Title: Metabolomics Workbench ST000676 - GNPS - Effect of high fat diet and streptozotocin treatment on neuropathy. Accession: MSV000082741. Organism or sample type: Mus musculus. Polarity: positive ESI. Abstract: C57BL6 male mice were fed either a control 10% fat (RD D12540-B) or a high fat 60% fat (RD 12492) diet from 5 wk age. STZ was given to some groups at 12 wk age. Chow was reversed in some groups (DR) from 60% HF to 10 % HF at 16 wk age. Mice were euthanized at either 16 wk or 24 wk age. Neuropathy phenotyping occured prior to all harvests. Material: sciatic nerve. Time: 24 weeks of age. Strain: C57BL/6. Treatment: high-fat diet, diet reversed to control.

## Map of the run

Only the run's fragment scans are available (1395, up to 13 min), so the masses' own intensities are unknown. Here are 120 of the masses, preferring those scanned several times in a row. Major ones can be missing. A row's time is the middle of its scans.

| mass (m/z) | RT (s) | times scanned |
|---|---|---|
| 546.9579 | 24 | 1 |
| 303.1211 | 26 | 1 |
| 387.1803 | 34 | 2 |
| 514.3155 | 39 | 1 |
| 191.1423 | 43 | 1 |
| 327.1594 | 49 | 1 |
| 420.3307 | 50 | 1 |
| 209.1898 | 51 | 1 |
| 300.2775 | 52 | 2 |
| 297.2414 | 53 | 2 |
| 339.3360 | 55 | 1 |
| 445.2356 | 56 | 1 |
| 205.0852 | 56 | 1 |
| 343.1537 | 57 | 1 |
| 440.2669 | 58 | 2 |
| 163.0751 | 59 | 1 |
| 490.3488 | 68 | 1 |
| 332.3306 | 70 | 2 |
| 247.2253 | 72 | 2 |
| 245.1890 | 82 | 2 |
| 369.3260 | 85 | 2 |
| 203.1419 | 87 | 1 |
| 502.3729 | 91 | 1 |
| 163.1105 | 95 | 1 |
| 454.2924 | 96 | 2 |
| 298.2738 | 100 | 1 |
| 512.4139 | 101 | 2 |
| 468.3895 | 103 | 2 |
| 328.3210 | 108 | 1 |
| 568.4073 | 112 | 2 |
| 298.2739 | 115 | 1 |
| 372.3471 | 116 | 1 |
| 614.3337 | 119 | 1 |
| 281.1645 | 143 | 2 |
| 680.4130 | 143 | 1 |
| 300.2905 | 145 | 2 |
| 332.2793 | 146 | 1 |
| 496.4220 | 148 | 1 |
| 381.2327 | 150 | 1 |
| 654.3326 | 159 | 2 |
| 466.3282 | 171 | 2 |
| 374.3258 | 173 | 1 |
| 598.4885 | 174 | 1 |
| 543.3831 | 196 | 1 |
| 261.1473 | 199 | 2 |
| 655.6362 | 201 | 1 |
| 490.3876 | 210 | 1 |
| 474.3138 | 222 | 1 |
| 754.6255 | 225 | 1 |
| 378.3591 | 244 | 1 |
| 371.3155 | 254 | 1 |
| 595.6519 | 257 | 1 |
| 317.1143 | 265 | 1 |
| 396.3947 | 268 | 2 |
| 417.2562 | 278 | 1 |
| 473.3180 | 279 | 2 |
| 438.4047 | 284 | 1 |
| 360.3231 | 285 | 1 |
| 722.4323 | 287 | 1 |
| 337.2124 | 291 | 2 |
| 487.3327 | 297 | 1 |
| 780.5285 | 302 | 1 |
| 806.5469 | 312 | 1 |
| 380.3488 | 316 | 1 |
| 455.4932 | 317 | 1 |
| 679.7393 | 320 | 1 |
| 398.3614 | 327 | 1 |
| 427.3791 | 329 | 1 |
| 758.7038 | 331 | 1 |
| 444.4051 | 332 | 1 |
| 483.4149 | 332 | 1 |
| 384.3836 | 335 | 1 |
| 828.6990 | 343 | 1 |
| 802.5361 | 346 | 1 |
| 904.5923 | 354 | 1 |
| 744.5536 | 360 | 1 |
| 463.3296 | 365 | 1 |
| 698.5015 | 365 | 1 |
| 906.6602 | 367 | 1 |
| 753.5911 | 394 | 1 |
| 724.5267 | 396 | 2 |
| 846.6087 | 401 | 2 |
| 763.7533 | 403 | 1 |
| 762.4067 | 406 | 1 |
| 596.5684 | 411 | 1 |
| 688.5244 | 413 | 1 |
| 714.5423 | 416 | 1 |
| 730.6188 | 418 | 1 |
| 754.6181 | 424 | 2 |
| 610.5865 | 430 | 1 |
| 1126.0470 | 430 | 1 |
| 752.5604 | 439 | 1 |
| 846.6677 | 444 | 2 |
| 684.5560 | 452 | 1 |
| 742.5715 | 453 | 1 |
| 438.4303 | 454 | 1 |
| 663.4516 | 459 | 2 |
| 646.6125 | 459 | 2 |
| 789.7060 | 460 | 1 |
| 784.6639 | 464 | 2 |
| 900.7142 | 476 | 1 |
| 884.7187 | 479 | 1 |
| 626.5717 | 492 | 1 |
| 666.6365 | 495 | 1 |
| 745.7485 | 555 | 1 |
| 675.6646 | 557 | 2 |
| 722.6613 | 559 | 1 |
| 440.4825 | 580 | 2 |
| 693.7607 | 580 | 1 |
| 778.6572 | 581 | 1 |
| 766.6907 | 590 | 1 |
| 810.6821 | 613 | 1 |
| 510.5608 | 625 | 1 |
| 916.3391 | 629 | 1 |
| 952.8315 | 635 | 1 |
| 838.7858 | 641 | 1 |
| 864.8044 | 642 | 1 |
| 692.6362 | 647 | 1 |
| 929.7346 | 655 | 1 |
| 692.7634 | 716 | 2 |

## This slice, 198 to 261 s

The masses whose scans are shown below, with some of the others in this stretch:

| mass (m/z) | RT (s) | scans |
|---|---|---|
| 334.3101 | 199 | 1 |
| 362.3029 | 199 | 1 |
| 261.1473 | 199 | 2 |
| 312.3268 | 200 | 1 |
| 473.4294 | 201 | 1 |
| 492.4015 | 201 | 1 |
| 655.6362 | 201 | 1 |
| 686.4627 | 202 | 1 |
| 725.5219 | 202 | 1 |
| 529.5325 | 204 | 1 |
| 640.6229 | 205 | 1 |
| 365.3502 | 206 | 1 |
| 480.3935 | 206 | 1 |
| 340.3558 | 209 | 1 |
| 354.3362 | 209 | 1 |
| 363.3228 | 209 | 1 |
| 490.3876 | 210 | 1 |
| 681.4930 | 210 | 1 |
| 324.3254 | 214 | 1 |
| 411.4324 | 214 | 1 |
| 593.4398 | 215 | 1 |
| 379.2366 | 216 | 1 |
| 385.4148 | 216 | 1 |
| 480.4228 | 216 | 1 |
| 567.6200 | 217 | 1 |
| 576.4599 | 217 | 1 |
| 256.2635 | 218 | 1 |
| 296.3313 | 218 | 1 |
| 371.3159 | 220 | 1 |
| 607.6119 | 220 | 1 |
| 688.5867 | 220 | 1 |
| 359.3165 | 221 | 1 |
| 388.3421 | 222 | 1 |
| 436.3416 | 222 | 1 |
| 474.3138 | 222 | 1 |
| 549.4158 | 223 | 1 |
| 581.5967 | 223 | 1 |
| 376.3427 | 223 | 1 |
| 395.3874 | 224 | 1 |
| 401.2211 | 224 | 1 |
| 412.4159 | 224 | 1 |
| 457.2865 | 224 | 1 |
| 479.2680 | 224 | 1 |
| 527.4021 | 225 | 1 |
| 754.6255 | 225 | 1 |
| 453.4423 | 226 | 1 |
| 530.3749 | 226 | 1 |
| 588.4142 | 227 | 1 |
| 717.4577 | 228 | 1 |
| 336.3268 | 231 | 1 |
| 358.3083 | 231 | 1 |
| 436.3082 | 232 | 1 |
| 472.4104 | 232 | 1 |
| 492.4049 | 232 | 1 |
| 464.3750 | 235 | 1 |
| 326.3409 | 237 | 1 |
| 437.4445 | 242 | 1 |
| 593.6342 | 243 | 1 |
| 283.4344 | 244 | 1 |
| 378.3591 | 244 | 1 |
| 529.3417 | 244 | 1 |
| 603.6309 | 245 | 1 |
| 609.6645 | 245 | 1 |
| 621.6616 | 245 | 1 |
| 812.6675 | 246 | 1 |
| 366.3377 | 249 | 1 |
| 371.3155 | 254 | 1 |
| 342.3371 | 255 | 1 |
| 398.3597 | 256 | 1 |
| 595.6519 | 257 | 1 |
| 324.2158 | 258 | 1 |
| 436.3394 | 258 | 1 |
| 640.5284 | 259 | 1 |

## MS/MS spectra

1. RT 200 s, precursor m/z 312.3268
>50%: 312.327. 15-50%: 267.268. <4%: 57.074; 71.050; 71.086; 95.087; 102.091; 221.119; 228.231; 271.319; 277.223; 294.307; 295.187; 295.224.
Tentative composition C20H42NO+. The call may need more than this one scan.
Peaks: 312.327 C20H42NO+ (precursor) | 267.268 C18H35O+ (C2H7N lost)

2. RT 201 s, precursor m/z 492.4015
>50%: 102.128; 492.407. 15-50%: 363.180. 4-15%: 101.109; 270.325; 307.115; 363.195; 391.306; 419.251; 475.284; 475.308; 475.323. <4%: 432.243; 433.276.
Tentative composition C30H54NO4+. A better scan would help confirm this.

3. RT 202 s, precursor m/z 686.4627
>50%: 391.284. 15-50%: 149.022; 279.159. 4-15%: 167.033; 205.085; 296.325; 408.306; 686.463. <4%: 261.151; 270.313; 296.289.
Tentative composition C40H64NO8+. Another ion of the same compound would help confirm this.
Peaks: 686.463 C40H64NO8+ (precursor) | 391.284 C24H39O4+ | 279.159 C16H23O4+ | 205.085 C12H13O3+ | 149.022 C8H5O3+

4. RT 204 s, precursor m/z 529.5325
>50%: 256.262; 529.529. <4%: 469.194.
Ranked ion formulas (unconfirmed): C32H69N2O3+ 0.14. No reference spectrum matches.

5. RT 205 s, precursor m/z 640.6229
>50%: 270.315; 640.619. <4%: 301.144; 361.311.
Ranked ion formulas (unconfirmed): C40H82NO4+ 0.84. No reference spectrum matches.

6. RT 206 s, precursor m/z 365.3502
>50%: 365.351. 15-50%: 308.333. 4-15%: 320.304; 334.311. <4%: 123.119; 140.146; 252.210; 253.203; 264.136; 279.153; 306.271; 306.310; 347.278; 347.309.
Tentative composition C23H45N2O+. A better scan would help confirm this.

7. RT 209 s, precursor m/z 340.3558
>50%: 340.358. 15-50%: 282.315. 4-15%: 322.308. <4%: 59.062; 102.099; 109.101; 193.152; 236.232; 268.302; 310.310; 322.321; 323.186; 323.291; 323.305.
Tentative composition C22H46NO+. A better scan would help confirm this.
Peaks: 340.358 C22H46NO+ (precursor) | 310.310 C20H40NO+ (C2H6 lost) | 282.315 C19H40N+ (C3H6O lost)

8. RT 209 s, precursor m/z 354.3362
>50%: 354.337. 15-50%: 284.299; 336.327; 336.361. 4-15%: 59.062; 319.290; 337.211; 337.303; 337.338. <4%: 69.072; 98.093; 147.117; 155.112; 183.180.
Ion formula C22H44NO2+; adduct and structure open.

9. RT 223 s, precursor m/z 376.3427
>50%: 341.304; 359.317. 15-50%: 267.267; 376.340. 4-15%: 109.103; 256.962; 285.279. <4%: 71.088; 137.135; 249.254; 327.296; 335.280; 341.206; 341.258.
Tentatively the lipid MG 18:0 (C21H42O4, [M+NH4]+). A better scan would help confirm this.
Peaks: 376.340 C21H46NO4+ (precursor) | 341.304 C21H41O3+ (H2O + NH3 lost) | 285.279 C18H37O2+ (C3H9NO2 lost) | 267.267 C18H35O+

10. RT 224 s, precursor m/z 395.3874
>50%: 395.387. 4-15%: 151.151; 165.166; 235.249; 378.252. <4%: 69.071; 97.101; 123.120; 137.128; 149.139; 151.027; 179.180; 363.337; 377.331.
Tentative composition C26H51O2+. A better scan would help confirm this.

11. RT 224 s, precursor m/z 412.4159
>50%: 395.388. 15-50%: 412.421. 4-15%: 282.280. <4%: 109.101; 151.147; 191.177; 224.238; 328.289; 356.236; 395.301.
Tentative composition C26H54NO2+. Another ion of the same compound would help confirm this.
Peaks: 395.388 C26H51O2+ (NH3 lost) | 282.280 C18H36NO+ (C8H18O lost)

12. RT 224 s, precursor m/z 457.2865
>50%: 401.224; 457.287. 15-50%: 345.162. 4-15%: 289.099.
Ion C28H42O3P+, likely [M+H]+ of C28H41O3P; structure open.
Chance of each structure for C28H41O3P [M+H]+: 0.27 CC(C)(C)c1cc(C(C)(C)C)c2op(O)oc3c(C(C)(C)C)cc(C(C)(C)C)cc3c2c1 | 0.73 none of these
Peaks: 457.287 C28H42O3P+ (precursor) | 401.224 C24H34O3P+ (C4H8 lost) | 345.162 C20H26O3P+ (C8H16 lost) | 289.099 C16H18O3P+ (C12H24 lost)

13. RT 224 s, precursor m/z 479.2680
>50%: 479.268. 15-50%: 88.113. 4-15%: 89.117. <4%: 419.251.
Elutes with scan 12, and the two masses fit one molecule, C28H41O3P, as [M+H]+ there and [M+Na]+ here. The ion is then C28H41NaO3P+.

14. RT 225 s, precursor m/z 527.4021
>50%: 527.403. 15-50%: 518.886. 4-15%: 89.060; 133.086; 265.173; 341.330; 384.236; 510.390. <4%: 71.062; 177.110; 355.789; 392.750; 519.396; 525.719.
By mass alone: 133.086 C6H13O3+, 89.060 C4H9O2+. Possible markers: 133.086 (polyethylene glycol unit), 89.060 (polyethylene glycol unit). No confident formula. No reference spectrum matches.

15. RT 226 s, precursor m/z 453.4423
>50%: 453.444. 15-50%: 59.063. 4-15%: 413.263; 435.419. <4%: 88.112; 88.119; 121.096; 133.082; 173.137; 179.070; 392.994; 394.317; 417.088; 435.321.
By mass alone: 121.096 C4H13N2O2+, 88.112 C5H14N+. No confident formula. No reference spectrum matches.

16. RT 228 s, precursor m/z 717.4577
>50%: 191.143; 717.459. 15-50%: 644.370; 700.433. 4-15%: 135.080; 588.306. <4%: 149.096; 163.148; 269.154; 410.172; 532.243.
[M+NH4]+ of C42H57N3O6; best candidate, uncertain: Antioxidant TH-1790, Cc1cc(C(C)(C)C)c(O)c(C)c1Cn1c(=O)n(Cc2c(C)cc(C(C)(C)C)c(O)c2C)c(=O)n(Cc2c(C)cc(C(C)(C)C)c(O)c2C)c1=O.
Chance of each structure for C42H57N3O6 [M+NH4]+: 0.65 Antioxidant TH-1790, Cc1cc(C(C)(C)C)c(O)c(C)c1Cn1c(=O)n(Cc2c(C)cc(C(C)(C)C)c(O)c2C)c(=O)n(Cc2c(C)cc(C(C)(C)C)c(O)c2C)c1=O | 0.35 none of these
Peaks: 717.459 C42H61N4O6+ (precursor) | 700.433 C42H58N3O6+ (NH3 lost) | 644.370 C38H50N3O6+ (C4H11N lost) | 588.306 C34H42N3O6+ (C8H19N lost) | 532.243 C30H34N3O6+ (C12H27N lost) | 410.172 C22H24N3O5+ | 191.143 C13H19O+ | 149.096 C10H13O+ | 135.080 C9H11O+

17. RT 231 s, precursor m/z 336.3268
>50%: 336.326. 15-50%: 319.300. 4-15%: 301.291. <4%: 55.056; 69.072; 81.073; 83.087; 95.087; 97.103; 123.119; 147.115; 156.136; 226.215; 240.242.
Ion formula C22H42NO+; adduct and structure open. A better scan would help confirm this.
Peaks: 336.326 C22H42NO+ (precursor) | 319.300 C22H39O+ (NH3 lost) | 226.215 C14H28NO+ (C8H14 lost)

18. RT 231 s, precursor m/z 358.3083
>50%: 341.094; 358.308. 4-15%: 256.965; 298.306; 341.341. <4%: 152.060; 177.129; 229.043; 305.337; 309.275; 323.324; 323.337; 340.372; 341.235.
Tentative composition C22H41NNaO+. Another ion of the same compound would help confirm this.

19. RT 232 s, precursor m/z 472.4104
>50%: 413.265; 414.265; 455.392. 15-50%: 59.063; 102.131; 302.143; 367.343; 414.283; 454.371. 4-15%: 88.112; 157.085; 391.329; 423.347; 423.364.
Tentative composition C29H55NNaO2+. Another ion of the same compound would help confirm this. Much of the strong signal is not assigned to this ion.

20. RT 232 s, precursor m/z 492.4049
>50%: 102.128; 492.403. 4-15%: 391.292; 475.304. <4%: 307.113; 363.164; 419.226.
Tentative composition C30H54NO4+. A better scan would help confirm this.

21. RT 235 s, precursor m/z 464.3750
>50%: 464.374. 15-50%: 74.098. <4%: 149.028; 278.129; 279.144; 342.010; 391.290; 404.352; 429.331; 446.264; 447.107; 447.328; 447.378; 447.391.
Tentative composition C28H50NO4+. A better scan would help confirm this.

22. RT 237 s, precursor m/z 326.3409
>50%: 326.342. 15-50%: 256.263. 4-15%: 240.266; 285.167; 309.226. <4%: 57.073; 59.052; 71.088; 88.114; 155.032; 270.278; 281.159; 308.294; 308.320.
Tentative composition C21H44NO+. A better scan would help confirm this.

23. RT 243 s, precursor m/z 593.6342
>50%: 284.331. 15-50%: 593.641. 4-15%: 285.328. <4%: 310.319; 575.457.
Tentative composition C39H81N2O+. A better scan would help confirm this.
Peaks: 284.331 C19H42N+

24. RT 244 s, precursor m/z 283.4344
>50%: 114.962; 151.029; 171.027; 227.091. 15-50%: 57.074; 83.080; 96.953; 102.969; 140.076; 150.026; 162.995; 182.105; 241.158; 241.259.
No confident formula. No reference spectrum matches.

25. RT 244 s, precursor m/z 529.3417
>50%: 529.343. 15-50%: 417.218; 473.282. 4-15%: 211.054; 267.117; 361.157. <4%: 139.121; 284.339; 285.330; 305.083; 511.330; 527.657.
Tentative composition C32H50O4P+.
Peaks: 529.343 C32H50O4P+ (precursor) | 473.282 C28H42O4P+ (C4H8 lost) | 417.218 C24H34O4P+ (C8H16 lost) | 361.157 C20H26O4P+ (C12H24 lost) | 267.117 C21H15+

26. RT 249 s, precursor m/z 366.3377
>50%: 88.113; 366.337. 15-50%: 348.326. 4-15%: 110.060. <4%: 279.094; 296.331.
Precursor loses H2O to 348.326. By mass alone: 110.060 C6H8NO+. No confident formula. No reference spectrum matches.

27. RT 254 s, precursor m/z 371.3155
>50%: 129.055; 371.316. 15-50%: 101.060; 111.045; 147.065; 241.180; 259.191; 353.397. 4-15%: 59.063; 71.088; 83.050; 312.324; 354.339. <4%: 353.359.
[M+H]+ of C22H42O4; best candidate, uncertain: Di(2-ethylhexyl) adipate, CCCCC(CC)COC(=O)CCCCC(=O)OCC(CC)CCCC.
Chance of each structure for C22H42O4 [M+H]+: 0.56 Di(2-ethylhexyl) adipate, CCCCC(CC)COC(=O)CCCCC(=O)OCC(CC)CCCC | 0.12 Dioctyl adipate, CCCCCCCCOC(=O)CCCCC(=O)OCCCCCCCC | 0.04 bis(6-methylheptyl) hexanedioate, CC(C)CCCCCOC(=O)CCCCC(=O)OCCCCCC(C)C | 0.28 none of these
Peaks: 371.316 C22H43O4+ (precursor) | 259.191 C14H27O4+ (C8H16 lost) | 241.180 C14H25O3+ (C8H18O lost) | 147.065 C6H11O4+ | 129.055 C6H9O3+ | 111.045 C6H7O2+ | 101.060 C5H9O2+ | 83.050 C5H7O+

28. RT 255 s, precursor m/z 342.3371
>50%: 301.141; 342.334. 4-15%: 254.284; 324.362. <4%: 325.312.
Tentative composition C21H44NO2+.

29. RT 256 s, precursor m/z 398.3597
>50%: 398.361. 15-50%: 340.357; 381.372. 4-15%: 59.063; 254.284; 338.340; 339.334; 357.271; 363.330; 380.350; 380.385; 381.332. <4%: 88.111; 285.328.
Precursor loses NH3 to 381.332, H2O to 380.350, C2H4O2 to 338.340. By mass alone: 88.111 C5H14N+. No confident formula. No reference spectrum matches.

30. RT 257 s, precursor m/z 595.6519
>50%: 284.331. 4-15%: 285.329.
Ranked ion formulas (unconfirmed): C39H83N2O+ 0.09. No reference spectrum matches.

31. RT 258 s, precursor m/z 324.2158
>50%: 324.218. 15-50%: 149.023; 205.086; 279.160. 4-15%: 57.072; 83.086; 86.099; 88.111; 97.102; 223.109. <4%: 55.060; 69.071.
Tentative composition C18H30NO4+. A better scan would help confirm this.
Peaks: 324.218 C18H30NO4+ (precursor) | 279.160 C16H23O4+ (C2H7N lost) | 149.023 C8H5O3+ | 83.086 C6H11+ | 69.071 C5H9+

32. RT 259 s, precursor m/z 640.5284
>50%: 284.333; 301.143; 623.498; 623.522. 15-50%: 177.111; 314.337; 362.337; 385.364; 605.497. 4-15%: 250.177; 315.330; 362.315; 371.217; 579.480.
Ranked ion formulas (unconfirmed): C36H70N3O6+ 0.08. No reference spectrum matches.

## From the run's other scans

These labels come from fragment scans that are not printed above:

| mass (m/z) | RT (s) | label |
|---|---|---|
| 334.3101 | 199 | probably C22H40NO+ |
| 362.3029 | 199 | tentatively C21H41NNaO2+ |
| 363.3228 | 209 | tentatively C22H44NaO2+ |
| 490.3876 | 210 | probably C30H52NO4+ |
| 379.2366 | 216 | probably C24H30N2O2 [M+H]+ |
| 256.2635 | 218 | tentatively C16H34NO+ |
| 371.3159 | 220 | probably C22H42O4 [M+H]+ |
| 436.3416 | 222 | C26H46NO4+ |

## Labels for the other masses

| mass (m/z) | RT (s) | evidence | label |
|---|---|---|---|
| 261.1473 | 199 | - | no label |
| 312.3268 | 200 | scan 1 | tentatively C20H42NO+ |
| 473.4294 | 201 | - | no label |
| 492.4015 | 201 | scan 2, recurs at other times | tentatively C30H54NO4+ (perhaps background, or a peak's tail) |
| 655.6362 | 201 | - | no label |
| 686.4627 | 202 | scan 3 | tentatively C40H64NO8+ |
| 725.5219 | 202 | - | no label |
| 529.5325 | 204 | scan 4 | no label |
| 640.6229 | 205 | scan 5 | no label |
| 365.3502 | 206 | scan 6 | tentatively C23H45N2O+ |
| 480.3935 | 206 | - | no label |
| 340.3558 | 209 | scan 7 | tentatively C22H46NO+ |
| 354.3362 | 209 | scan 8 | probably C22H44NO2+ |
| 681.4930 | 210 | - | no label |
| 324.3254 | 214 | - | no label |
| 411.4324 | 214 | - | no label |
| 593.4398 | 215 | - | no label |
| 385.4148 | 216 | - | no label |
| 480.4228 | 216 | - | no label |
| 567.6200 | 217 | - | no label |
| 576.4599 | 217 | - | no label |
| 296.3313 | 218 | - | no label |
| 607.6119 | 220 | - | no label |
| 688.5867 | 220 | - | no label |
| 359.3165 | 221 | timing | probably [M+H]+ of the molecule that gives 376.3427 (tentatively MG 18:0) |
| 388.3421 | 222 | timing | probably [M+NH4]+ of the molecule that gives 371.3159 (C22H42O4) |
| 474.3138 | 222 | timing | probably [M+NH4]+ of the molecule that gives 457.2865 (C28H41O3P) |
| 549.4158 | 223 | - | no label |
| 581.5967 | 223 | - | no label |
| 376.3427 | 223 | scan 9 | tentatively MG 18:0, C21H42O4 [M+NH4]+ |
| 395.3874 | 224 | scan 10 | tentatively C26H51O2+ |
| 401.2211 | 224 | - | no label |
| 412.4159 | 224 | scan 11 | tentatively C26H54NO2+ |
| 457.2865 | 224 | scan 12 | probably C28H41O3P [M+H]+ |
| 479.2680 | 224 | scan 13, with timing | probably [M+Na]+ of the molecule that gives 457.2865 (C28H41O3P) |
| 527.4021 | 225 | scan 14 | no label |
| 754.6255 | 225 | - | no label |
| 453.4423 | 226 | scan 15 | no label |
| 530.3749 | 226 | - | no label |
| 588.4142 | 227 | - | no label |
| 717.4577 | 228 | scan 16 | tentatively Antioxidant TH-1790, C42H57N3O6 [M+NH4]+, usually a lab contaminant |
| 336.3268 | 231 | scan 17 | probably C22H42NO+ |
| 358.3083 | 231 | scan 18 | tentatively C22H41NNaO+ |
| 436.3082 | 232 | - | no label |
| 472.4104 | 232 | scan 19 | tentatively C29H55NNaO2+ (the spectrum may be mixed) |
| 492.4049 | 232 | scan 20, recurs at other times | tentatively C30H54NO4+ (perhaps background, or a peak's tail) |
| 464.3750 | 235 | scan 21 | tentatively C28H50NO4+ |
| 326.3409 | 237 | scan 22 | tentatively C21H44NO+ |
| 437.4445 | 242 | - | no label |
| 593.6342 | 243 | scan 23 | tentatively C39H81N2O+ |
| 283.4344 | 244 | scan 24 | no label |
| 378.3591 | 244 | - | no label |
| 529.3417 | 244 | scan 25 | tentatively C32H50O4P+ |
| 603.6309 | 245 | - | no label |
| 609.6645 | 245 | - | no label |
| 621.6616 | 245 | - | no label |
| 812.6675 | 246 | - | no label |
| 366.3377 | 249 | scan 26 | no label |
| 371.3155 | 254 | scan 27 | tentatively Di(2-ethylhexyl) adipate, C22H42O4 [M+H]+, usually a lab contaminant |
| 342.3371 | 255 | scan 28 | tentatively C21H44NO2+ |
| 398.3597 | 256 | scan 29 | no label |
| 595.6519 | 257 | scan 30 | no label |
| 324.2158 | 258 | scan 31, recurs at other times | tentatively C18H30NO4+ (perhaps background, or a peak's tail) |
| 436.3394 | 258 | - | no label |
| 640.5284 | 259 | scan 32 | no label |

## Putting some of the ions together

- At 220 s, 2 masses probably come from one molecule, C22H42O4: 371.3159 [M+H]+ and 388.3421 [M+NH4]+.
- At 223 s, 2 masses probably come from one molecule, tentatively MG 18:0 (C21H42O4): 376.3427 [M+NH4]+ and 359.3165 [M+H]+.
- At 224 s, 3 masses probably come from one molecule, C28H41O3P: 457.2865 [M+H]+, 479.2680 [M+Na]+ and 474.3138 [M+NH4]+.